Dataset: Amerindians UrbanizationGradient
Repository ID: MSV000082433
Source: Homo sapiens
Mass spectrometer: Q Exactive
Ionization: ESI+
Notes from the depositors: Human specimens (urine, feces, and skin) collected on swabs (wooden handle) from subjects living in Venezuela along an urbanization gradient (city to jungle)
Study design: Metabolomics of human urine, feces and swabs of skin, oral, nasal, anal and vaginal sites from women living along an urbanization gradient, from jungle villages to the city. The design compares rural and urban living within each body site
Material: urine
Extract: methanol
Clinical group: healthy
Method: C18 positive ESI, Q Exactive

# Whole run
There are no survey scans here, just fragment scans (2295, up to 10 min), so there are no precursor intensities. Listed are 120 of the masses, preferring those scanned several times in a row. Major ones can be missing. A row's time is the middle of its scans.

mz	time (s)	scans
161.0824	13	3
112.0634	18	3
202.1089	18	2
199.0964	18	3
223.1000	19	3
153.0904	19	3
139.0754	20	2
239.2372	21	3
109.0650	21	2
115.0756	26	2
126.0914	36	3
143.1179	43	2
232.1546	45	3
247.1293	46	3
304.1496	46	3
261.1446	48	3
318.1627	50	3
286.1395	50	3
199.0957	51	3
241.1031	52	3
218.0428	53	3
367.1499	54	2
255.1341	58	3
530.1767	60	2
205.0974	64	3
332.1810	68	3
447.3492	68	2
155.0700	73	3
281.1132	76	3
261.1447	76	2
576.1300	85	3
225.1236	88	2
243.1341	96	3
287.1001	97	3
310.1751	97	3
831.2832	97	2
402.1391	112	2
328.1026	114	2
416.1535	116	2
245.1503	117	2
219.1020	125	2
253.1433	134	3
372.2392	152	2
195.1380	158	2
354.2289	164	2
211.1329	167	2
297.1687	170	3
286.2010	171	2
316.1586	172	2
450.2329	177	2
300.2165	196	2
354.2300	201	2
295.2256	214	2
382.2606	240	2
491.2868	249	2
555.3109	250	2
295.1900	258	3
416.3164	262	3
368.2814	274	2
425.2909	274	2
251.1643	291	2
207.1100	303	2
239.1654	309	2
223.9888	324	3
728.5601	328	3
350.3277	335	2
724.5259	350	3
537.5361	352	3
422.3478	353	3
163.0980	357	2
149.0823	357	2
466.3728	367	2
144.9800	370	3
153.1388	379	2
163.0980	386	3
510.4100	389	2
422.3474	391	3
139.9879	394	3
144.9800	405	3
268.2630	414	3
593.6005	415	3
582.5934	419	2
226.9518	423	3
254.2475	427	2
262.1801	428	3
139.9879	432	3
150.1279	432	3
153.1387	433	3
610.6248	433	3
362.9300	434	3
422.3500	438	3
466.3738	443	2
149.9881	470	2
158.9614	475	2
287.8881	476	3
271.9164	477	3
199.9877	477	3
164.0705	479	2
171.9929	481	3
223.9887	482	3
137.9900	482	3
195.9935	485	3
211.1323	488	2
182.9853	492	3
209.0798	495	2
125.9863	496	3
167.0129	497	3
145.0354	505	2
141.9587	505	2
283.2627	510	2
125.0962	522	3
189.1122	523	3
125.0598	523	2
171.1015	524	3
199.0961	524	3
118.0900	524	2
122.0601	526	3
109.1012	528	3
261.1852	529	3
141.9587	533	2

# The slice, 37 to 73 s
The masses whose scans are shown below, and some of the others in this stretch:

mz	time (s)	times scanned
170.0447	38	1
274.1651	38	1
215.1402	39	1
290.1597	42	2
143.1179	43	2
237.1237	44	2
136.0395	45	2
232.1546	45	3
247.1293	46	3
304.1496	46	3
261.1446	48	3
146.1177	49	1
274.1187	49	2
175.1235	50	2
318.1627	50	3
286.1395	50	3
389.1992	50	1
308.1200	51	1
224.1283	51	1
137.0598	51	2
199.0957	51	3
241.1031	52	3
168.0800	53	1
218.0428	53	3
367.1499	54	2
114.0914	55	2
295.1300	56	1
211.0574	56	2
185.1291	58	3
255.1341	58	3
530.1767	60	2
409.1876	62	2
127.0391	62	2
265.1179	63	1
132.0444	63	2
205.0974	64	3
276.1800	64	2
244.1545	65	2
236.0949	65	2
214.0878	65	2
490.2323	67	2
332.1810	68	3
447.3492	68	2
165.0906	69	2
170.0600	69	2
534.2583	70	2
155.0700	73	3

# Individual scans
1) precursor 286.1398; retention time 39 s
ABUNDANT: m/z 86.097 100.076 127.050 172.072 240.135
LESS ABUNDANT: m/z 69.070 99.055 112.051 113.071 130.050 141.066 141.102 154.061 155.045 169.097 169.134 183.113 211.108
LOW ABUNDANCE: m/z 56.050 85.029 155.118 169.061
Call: The ion is C12H20N3O5+. Likely class: Carboxylic acids and derivatives.
Annotated peaks: 240.135 C11H18N3O3+ (CH2O2 lost); 211.108 C10H15N2O3+ (C2H5NO2 lost); 183.113 C9H15N2O2+; 172.072 C6H10N3O3+; 169.134 C9H17N2O+; 169.097 C8H13N2O2+; 169.061 C7H9N2O3+; 155.118 C8H15N2O+; 155.045 C6H7N2O3+; 154.061 C6H8N3O2+; 141.102 C7H13N2O+; 141.066 C6H9N2O2+; 130.050 C5H8NO3+; 127.050 C5H7N2O2+; 113.071 C5H9N2O+; 112.051 C4H6N3O+; 100.076 C5H10NO+; 99.055 C4H7N2O+; 86.097 C5H12N+; 85.029 C4H5O2+; 69.070 C5H9+; 56.050 C3H6N+

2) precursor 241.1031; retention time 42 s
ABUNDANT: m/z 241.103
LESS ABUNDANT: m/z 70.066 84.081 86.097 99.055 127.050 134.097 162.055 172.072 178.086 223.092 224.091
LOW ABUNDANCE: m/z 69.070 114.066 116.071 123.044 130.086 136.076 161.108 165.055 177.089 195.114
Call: Losses from the precursor: H2O to 223.092. By mass alone: 172.072 C6H10N3O3+, 114.066 C4H8N3O+. Formula: undetermined. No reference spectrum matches.

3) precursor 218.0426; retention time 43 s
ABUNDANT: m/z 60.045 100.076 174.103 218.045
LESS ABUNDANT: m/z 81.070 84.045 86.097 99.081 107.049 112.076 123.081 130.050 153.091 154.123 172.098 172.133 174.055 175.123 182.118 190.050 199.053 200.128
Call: Tentative composition C9H9NNaO4+. This ion alone may not settle the call.

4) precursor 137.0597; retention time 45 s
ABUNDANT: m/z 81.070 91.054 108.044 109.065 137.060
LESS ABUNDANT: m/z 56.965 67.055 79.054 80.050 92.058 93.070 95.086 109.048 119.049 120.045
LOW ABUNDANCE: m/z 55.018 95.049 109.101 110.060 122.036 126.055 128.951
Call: Ion C8H9O2+, likely [M+H]+ of C8H8O2; structure open.
Ranked candidates for C8H8O2 [M+H]+: 4-ethylcyclohexa-3,5-diene-1,2-dione, CCC1=CC(=O)C(=O)C=C1 (0.05); 3-ethylcyclohexa-3,5-diene-1,2-dione, CCC1=CC=CC(=O)C1=O (0.05); 2,6-Dimethylbenzoquinone, CC1=CC(=O)C=C(C)C1=O (0.04); not listed (0.86)
Annotated peaks: 137.060 precursor; 119.049 C8H7O+ (H2O lost); 109.065 C7H9O+ (CO lost); 95.049 C6H7O+ (C2H2O lost); 93.070 C7H9+ (CO2 lost); 91.054 C7H7+ (CH2O2 lost); 81.070 C6H9+ (C2O2 lost); 79.054 C6H7+ (C2H2O2 lost); 67.055 C5H7+ (C3H2O2 lost); 55.018 C3H3O+ (C5H6O lost)

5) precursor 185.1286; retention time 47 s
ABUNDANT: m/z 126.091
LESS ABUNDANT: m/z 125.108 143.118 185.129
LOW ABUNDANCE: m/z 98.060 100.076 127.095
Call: The ion is C9H17N2O2+. Likely class: Pyrrolidines.
Annotated peaks: 185.129 precursor; 143.118 C7H15N2O+ (C2H2O lost); 126.091 C7H12NO+ (C2H5NO lost); 125.108 C7H13N2+ (C2H4O2 lost); 100.076 C5H10NO+ (C4H7NO lost); 98.060 C5H8NO+ (C4H9NO lost)

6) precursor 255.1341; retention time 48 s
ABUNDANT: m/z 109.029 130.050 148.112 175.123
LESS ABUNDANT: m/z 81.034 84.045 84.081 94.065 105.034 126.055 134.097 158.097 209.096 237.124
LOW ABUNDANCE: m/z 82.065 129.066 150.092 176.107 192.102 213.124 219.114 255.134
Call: Ion C12H19N2O4+, likely [M+H]+ of C12H18N2O4; structure open. Likely class: Carboxylic acids and derivatives.
Ranked candidates for C12H18N2O4 [M+H]+: pyrraline, NC(CCCCn1c(C=O)ccc1CO)C(=O)O (0.20); CCC=CC=CC(=O)NC(CCC(N)=O)C(=O)O (in silico) (0.03); not listed (0.77)
Annotated peaks: 255.134 precursor; 237.124 C12H17N2O3+ (H2O lost); 219.114 C12H15N2O2+ (2 H2O lost); 213.124 C10H17N2O3+ (C2H2O lost); 192.102 C11H14NO2+ (CH5NO2 lost); 176.107 C11H14NO+ (CH5NO3 lost); 175.123 C11H15N2+ (CH4O4 lost); 158.097 C11H12N+; 150.092 C9H12NO+; 148.112 C10H14N+; 134.097 C9H12N+; 130.050 C5H8NO3+; 129.066 C5H9N2O2+; 126.055 C6H8NO2+; 109.029 C6H5O2+; 105.034 C7H5O+; 94.065 C6H8N+; 84.081 C5H10N+; 84.045 C4H6NO+; 82.065 C5H8N+; 81.034 C5H5O+

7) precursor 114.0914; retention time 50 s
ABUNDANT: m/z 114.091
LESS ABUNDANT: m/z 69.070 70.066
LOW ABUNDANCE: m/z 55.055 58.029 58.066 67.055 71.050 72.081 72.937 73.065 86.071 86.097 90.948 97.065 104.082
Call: The ion is C6H12NO+.
Annotated peaks: 114.091 precursor; 97.065 C6H9O+ (NH3 lost); 73.065 C4H9O+ (C2H3N lost); 72.081 C4H10N+ (C2H2O lost); 70.066 C4H8N+ (C2H4O lost); 69.070 C5H9+ (CH3NO lost); 58.029 C2H4NO+ (C4H8 lost); 55.055 C4H7+ (C2H5NO lost)

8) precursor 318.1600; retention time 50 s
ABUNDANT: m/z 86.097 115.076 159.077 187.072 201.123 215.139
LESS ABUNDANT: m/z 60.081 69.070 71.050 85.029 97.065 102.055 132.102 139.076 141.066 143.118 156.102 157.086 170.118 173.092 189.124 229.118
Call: By mass alone: 173.092 C7H13N2O3+, 159.077 C6H11N2O3+, 157.086 C8H13O3+, 156.102 C8H14NO2+, 141.066 C6H9N2O2+, 132.102 C6H14NO2+, 115.076 C6H11O2+, 102.055 C4H8NO2+, 97.065 C6H9O+, 86.097 C5H12N+, 85.029 C4H5O2+, 71.050 C4H7O+, 69.070 C5H9+, 60.081 C3H10N+. Formula: undetermined. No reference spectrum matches.

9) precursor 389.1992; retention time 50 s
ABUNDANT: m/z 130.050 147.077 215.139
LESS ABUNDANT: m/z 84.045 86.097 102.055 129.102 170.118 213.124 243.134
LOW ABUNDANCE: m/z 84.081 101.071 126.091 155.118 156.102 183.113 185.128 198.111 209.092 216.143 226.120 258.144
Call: By mass alone: 170.118 C9H16NO2+, 155.118 C8H15N2O+, 147.077 C5H11N2O3+, 130.050 C5H8NO3+, 129.102 C6H13N2O+, 102.055 C4H8NO2+, 101.071 C4H9N2O+, 86.097 C5H12N+, 84.081 C5H10N+, 84.045 C4H6NO+. Formula: undetermined. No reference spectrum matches.

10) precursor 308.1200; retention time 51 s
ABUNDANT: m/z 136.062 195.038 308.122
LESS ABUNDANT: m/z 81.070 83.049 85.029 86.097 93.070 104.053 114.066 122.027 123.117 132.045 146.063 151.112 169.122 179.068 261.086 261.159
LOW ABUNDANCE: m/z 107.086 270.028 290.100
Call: By mass alone: 114.066 C4H8N3O+, 107.086 C8H11+, 93.070 C7H9+, 86.097 C5H12N+, 85.029 C4H5O2+, 83.049 C5H7O+, 81.070 C6H9+. Formula: undetermined. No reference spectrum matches.

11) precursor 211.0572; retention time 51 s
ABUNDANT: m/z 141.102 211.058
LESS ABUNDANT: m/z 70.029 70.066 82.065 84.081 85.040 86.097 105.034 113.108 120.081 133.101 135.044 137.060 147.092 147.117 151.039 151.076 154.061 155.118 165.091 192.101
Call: By mass alone: 154.061 C6H8N3O2+. Formula: undetermined. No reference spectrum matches.

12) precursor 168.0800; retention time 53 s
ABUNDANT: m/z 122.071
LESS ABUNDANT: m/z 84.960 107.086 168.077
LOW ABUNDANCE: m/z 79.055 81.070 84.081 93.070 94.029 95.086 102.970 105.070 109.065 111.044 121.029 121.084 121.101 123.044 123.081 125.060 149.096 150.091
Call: By mass alone: 125.060 C7H9O2+, 123.044 C7H7O2+, 111.044 C6H7O2+, 109.065 C7H9O+, 107.086 C8H11+, 93.070 C7H9+. Formula: undetermined. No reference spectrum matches.

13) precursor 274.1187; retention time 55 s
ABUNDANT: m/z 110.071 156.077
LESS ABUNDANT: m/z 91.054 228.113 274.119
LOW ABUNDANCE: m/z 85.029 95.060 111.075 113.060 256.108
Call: Level 2: C14H15N3O3 | [M+H]+ | O=C(Cc1ccccc1)NC(Cc1cnc[nH]1)C(=O)O No standard was run, so an isomer is possible.
Annotated peaks: 274.119 precursor; 256.108 C14H14N3O2+ (H2O lost); 228.113 C13H14N3O+ (CH2O2 lost); 156.077 C6H10N3O2+ (*NC(Cc1cnc[nH]1)C(=O)O); 110.071 C5H8N3+ histidine immonium; 95.060 C5H7N2+; 91.054 C7H7+ benzyl/tropylium

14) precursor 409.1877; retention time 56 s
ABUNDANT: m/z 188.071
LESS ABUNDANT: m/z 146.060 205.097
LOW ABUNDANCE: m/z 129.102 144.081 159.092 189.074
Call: The ion is C22H25N4O4+. Likely class: Indoles and derivatives.
Annotated peaks: 205.097 C11H13N2O2+; 188.071 C11H10NO2+; 146.060 C9H8NO+; 129.102 C6H13N2O+

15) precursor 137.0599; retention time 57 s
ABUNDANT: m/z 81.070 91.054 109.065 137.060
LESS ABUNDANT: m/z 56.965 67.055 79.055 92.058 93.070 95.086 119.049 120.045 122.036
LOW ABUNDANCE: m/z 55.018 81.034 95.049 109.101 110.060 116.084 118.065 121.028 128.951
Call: The ion is C8H9O2+. May be an in-source fragment.
Annotated peaks: 137.060 precursor; 121.028 C7H5O2+ (CH4 lost); 119.049 C8H7O+ (H2O lost); 109.065 C7H9O+ (CO lost); 95.049 C6H7O+ (C2H2O lost); 93.070 C7H9+ (CO2 lost); 91.054 C7H7+ (CH2O2 lost); 81.070 C6H9+ (C2O2 lost); 81.034 C5H5O+ (C3H4O lost); 79.055 C6H7+ (C2H2O2 lost); 67.055 C5H7+ (C3H2O2 lost); 55.018 C3H3O+ (C5H6O lost)

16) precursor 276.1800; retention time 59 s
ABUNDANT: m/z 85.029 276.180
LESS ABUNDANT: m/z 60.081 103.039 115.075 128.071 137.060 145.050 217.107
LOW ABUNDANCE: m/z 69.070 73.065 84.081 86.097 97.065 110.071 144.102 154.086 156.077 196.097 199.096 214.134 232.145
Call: Level 3: CAR 6:0;O | C13H25NO5 | [M+H]+. Only the carbons, unsaturation and extra oxygens of the chain are known.
Annotated peaks: 276.180 precursor; 217.107 C10H17O5+ (C3H9N lost); 145.050 C6H9O4+; 144.102 C7H14NO2+; 137.060 C8H9O2+; 128.071 C6H10NO2+; 115.075 C6H11O2+; 103.039 C4H7O3+; 97.065 C6H9O+; 86.097 C5H12N+; 85.029 C4H5O2+; 69.070 C5H9+; 60.081 C3H10N+

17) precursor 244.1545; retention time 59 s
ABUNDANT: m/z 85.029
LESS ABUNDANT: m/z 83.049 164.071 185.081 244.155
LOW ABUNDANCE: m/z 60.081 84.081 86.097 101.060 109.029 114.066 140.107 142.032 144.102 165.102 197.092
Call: Lipid: CAR 5:1 (C12H21NO4, [M+H]+).
Annotated peaks: 244.155 precursor; 185.081 C9H13O4+ (C3H9N lost); 164.071 C9H10NO2+; 101.060 C5H9O2+; 85.029 C4H5O2+; 84.081 C5H10N+; 83.049 C5H7O+; 60.081 C3H10N+

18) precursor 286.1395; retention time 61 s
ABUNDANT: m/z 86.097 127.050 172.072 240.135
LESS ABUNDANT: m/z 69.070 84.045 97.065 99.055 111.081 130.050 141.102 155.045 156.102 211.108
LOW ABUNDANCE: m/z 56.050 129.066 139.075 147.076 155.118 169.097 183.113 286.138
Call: The ion is C12H20N3O5+. Likely class: Carboxylic acids and derivatives.
Annotated peaks: 286.138 precursor; 240.135 C11H18N3O3+ (CH2O2 lost); 211.108 C10H15N2O3+ (C2H5NO2 lost); 183.113 C9H15N2O2+; 172.072 C6H10N3O3+; 169.097 C8H13N2O2+; 156.102 C8H14NO2+; 155.118 C8H15N2O+; 155.045 C6H7N2O3+; 147.076 C5H11N2O3+; 141.102 C7H13N2O+; 139.075 C8H11O2+; 130.050 C5H8NO3+; 129.066 C5H9N2O2+; 127.050 C5H7N2O2+; 111.081 C7H11O+; 99.055 C4H7N2O+; 97.065 C6H9O+; 86.097 C5H12N+; 84.045 C4H6NO+; 69.070 C5H9+; 56.050 C3H6N+

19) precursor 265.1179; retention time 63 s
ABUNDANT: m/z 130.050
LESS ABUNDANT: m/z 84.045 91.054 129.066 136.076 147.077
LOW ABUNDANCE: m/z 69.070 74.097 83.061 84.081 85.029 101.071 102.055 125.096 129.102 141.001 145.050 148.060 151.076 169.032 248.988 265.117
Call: C13H16N2O4, [M+H]+: Phenylacetylglutamine or an isomer (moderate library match). NC(=O)CCC(NC(=O)Cc1ccccc1)C(=O)O. Belongs to Organic acids and derivatives > Carboxylic acids and derivatives.
Annotated peaks: 265.117 precursor; 147.077 C5H11N2O3+; 136.076 C8H10NO+; 130.050 C5H8NO3+; 129.066 C5H9N2O2+; 102.055 C4H8NO2+; 101.071 C4H9N2O+; 91.054 C7H7+; 84.045 C4H6NO+; 83.061 C4H7N2+

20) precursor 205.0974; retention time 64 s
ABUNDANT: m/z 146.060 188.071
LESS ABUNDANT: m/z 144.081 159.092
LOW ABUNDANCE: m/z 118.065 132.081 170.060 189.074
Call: Tryptophan, C11H12N2O2, [M+H]+, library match (level 2). SMILES NC(Cc1c[nH]c2ccccc12)C(=O)O The isomer O=C(O)CNCc1c[nH]c2ccccc12 fits about as well. Class: Organoheterocyclic compounds > Indoles and derivatives.
Annotated peaks: 188.071 C11H10NO2+ (NH3 lost); 170.060 C11H8NO+ (H2O + NH3 lost); 159.092 C10H11N2+ (CH2O2 lost); 146.060 C9H8NO+ (C2H5NO lost); 144.081 C10H10N+ (CH3NO2 lost); 132.081 C9H10N+ (C2H3NO2 lost); 118.065 C8H8N+ (C3H5NO2 lost)

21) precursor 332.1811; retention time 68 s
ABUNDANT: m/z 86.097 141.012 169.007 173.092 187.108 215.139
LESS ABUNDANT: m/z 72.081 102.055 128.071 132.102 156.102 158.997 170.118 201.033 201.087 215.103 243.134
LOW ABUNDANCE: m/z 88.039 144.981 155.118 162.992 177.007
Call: Ion C14H26N3O6+, likely [M+H]+ of C14H25N3O6; structure open.
Annotated peaks: 243.134 C11H19N2O4+ (C3H7NO2 lost); 215.139 C10H19N2O3+; 215.103 C9H15N2O4+; 201.087 C8H13N2O4+; 187.108 C8H15N2O3+; 173.092 C7H13N2O3+; 170.118 C9H16NO2+; 156.102 C8H14NO2+; 155.118 C8H15N2O+; 132.102 C6H14NO2+; 128.071 C6H10NO2+; 102.055 C4H8NO2+; 88.039 C3H6NO2+; 86.097 C5H12N+; 72.081 C4H10N+

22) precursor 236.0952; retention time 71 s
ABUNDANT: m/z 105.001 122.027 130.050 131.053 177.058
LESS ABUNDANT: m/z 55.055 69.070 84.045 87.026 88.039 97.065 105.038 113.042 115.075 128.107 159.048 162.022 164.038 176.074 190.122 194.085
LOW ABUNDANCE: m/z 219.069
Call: Ion C9H18NO4S+, likely [M+H]+ of C9H17NO4S; structure open. Likely class: Carboxylic acids and derivatives.
Ranked candidates for C9H17NO4S [M+H]+: 2-acetamido-3-(4-hydroxybutan-2-ylsulfanyl)propanoic acid, CC(=O)NC(CSC(C)CCO)C(=O)O (0.12); CC(=O)NC(CSCC(C)CO)C(=O)O (0.05); not listed (0.83)
Annotated peaks: 219.069 C9H15O4S+ (NH3 lost); 194.085 C7H16NO3S+ (C2H2O lost); 177.058 C7H13O3S+ (C2H5NO lost); 176.074 C7H14NO2S+ (C2H4O2 lost); 164.038 C5H10NO3S+ (C4H8O lost); 162.022 C5H8NO3S+ (C4H10O lost); 159.048 C7H11O2S+ (C2H7NO2 lost); 131.053 C6H11OS+; 130.050 C5H8NO3+; 128.107 C7H14NO+; 122.027 C3H8NO2S+; 115.075 C6H11O2+; 113.042 C6H9S+; 105.038 C4H9OS+; 105.001 C3H5O2S+; 97.065 C6H9O+; 88.039 C3H6NO2+; 87.026 C4H7S+; 84.045 C4H6NO+; 69.070 C5H9+; 55.055 C4H7+

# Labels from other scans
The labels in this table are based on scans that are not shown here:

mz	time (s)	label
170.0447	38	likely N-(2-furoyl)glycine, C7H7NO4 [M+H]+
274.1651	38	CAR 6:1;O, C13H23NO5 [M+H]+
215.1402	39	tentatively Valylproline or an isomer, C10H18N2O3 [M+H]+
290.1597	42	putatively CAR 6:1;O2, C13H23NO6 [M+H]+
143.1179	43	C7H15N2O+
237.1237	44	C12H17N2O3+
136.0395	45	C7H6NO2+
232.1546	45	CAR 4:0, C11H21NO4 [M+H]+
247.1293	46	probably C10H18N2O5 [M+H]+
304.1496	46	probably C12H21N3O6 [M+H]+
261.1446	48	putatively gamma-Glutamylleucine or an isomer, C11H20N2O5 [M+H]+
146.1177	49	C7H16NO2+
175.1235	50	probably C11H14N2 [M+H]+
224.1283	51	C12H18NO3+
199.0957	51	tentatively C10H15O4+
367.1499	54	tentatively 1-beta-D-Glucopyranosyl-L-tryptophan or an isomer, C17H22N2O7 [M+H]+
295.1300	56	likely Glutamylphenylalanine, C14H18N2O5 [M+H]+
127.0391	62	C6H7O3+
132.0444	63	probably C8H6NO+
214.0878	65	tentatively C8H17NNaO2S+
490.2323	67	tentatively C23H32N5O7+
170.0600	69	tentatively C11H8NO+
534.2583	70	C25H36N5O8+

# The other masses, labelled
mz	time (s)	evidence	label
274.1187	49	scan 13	putatively O=C(Cc1ccccc1)NC(Cc1cnc[nH]1)C(=O)O, C14H15N3O3 [M+H]+
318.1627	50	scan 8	unknown
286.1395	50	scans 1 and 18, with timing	probably [M+H-H2O]+ of the molecule that gives 304.1496 (C12H21N3O6)
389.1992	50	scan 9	unknown
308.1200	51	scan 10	unknown
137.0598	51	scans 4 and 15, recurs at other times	probably C8H8O2 [M+H]+ (perhaps background, or a peak's tail)
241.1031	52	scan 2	unknown
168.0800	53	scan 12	unknown
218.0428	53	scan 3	tentatively C9H9NNaO4+
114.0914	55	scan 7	C6H12NO+
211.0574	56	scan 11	unknown
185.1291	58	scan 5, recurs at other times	C9H17N2O2+ (perhaps background, or a peak's tail)
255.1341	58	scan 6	probably C12H18N2O4 [M+H]+
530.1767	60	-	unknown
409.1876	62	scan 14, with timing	probably [2M+H]+ of the molecule that gives 205.0974 (putatively Tryptophan or an isomer)
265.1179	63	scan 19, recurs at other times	tentatively Phenylacetylglutamine or an isomer, C13H16N2O4 [M+H]+ (perhaps background, or a peak's tail)
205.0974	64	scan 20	putatively Tryptophan or an isomer, C11H12N2O2 [M+H]+
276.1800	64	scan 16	CAR 6:0;O, C13H25NO5 [M+H]+
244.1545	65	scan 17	CAR 5:1, C12H21NO4 [M+H]+
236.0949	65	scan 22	probably C9H17NO4S [M+H]+
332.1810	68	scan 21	probably C14H25N3O6 [M+H]+
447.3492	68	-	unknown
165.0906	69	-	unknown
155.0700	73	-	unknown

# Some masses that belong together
- At 46 s, 2 masses probably come from one molecule, C12H21N3O6: 304.1496 [M+H]+ and 286.1395 [M+H-H2O]+.
- At 64 s, 2 masses probably come from one molecule, putatively Tryptophan or an isomer (C11H12N2O2): 205.0974 [M+H]+ and 409.1876 [2M+H]+.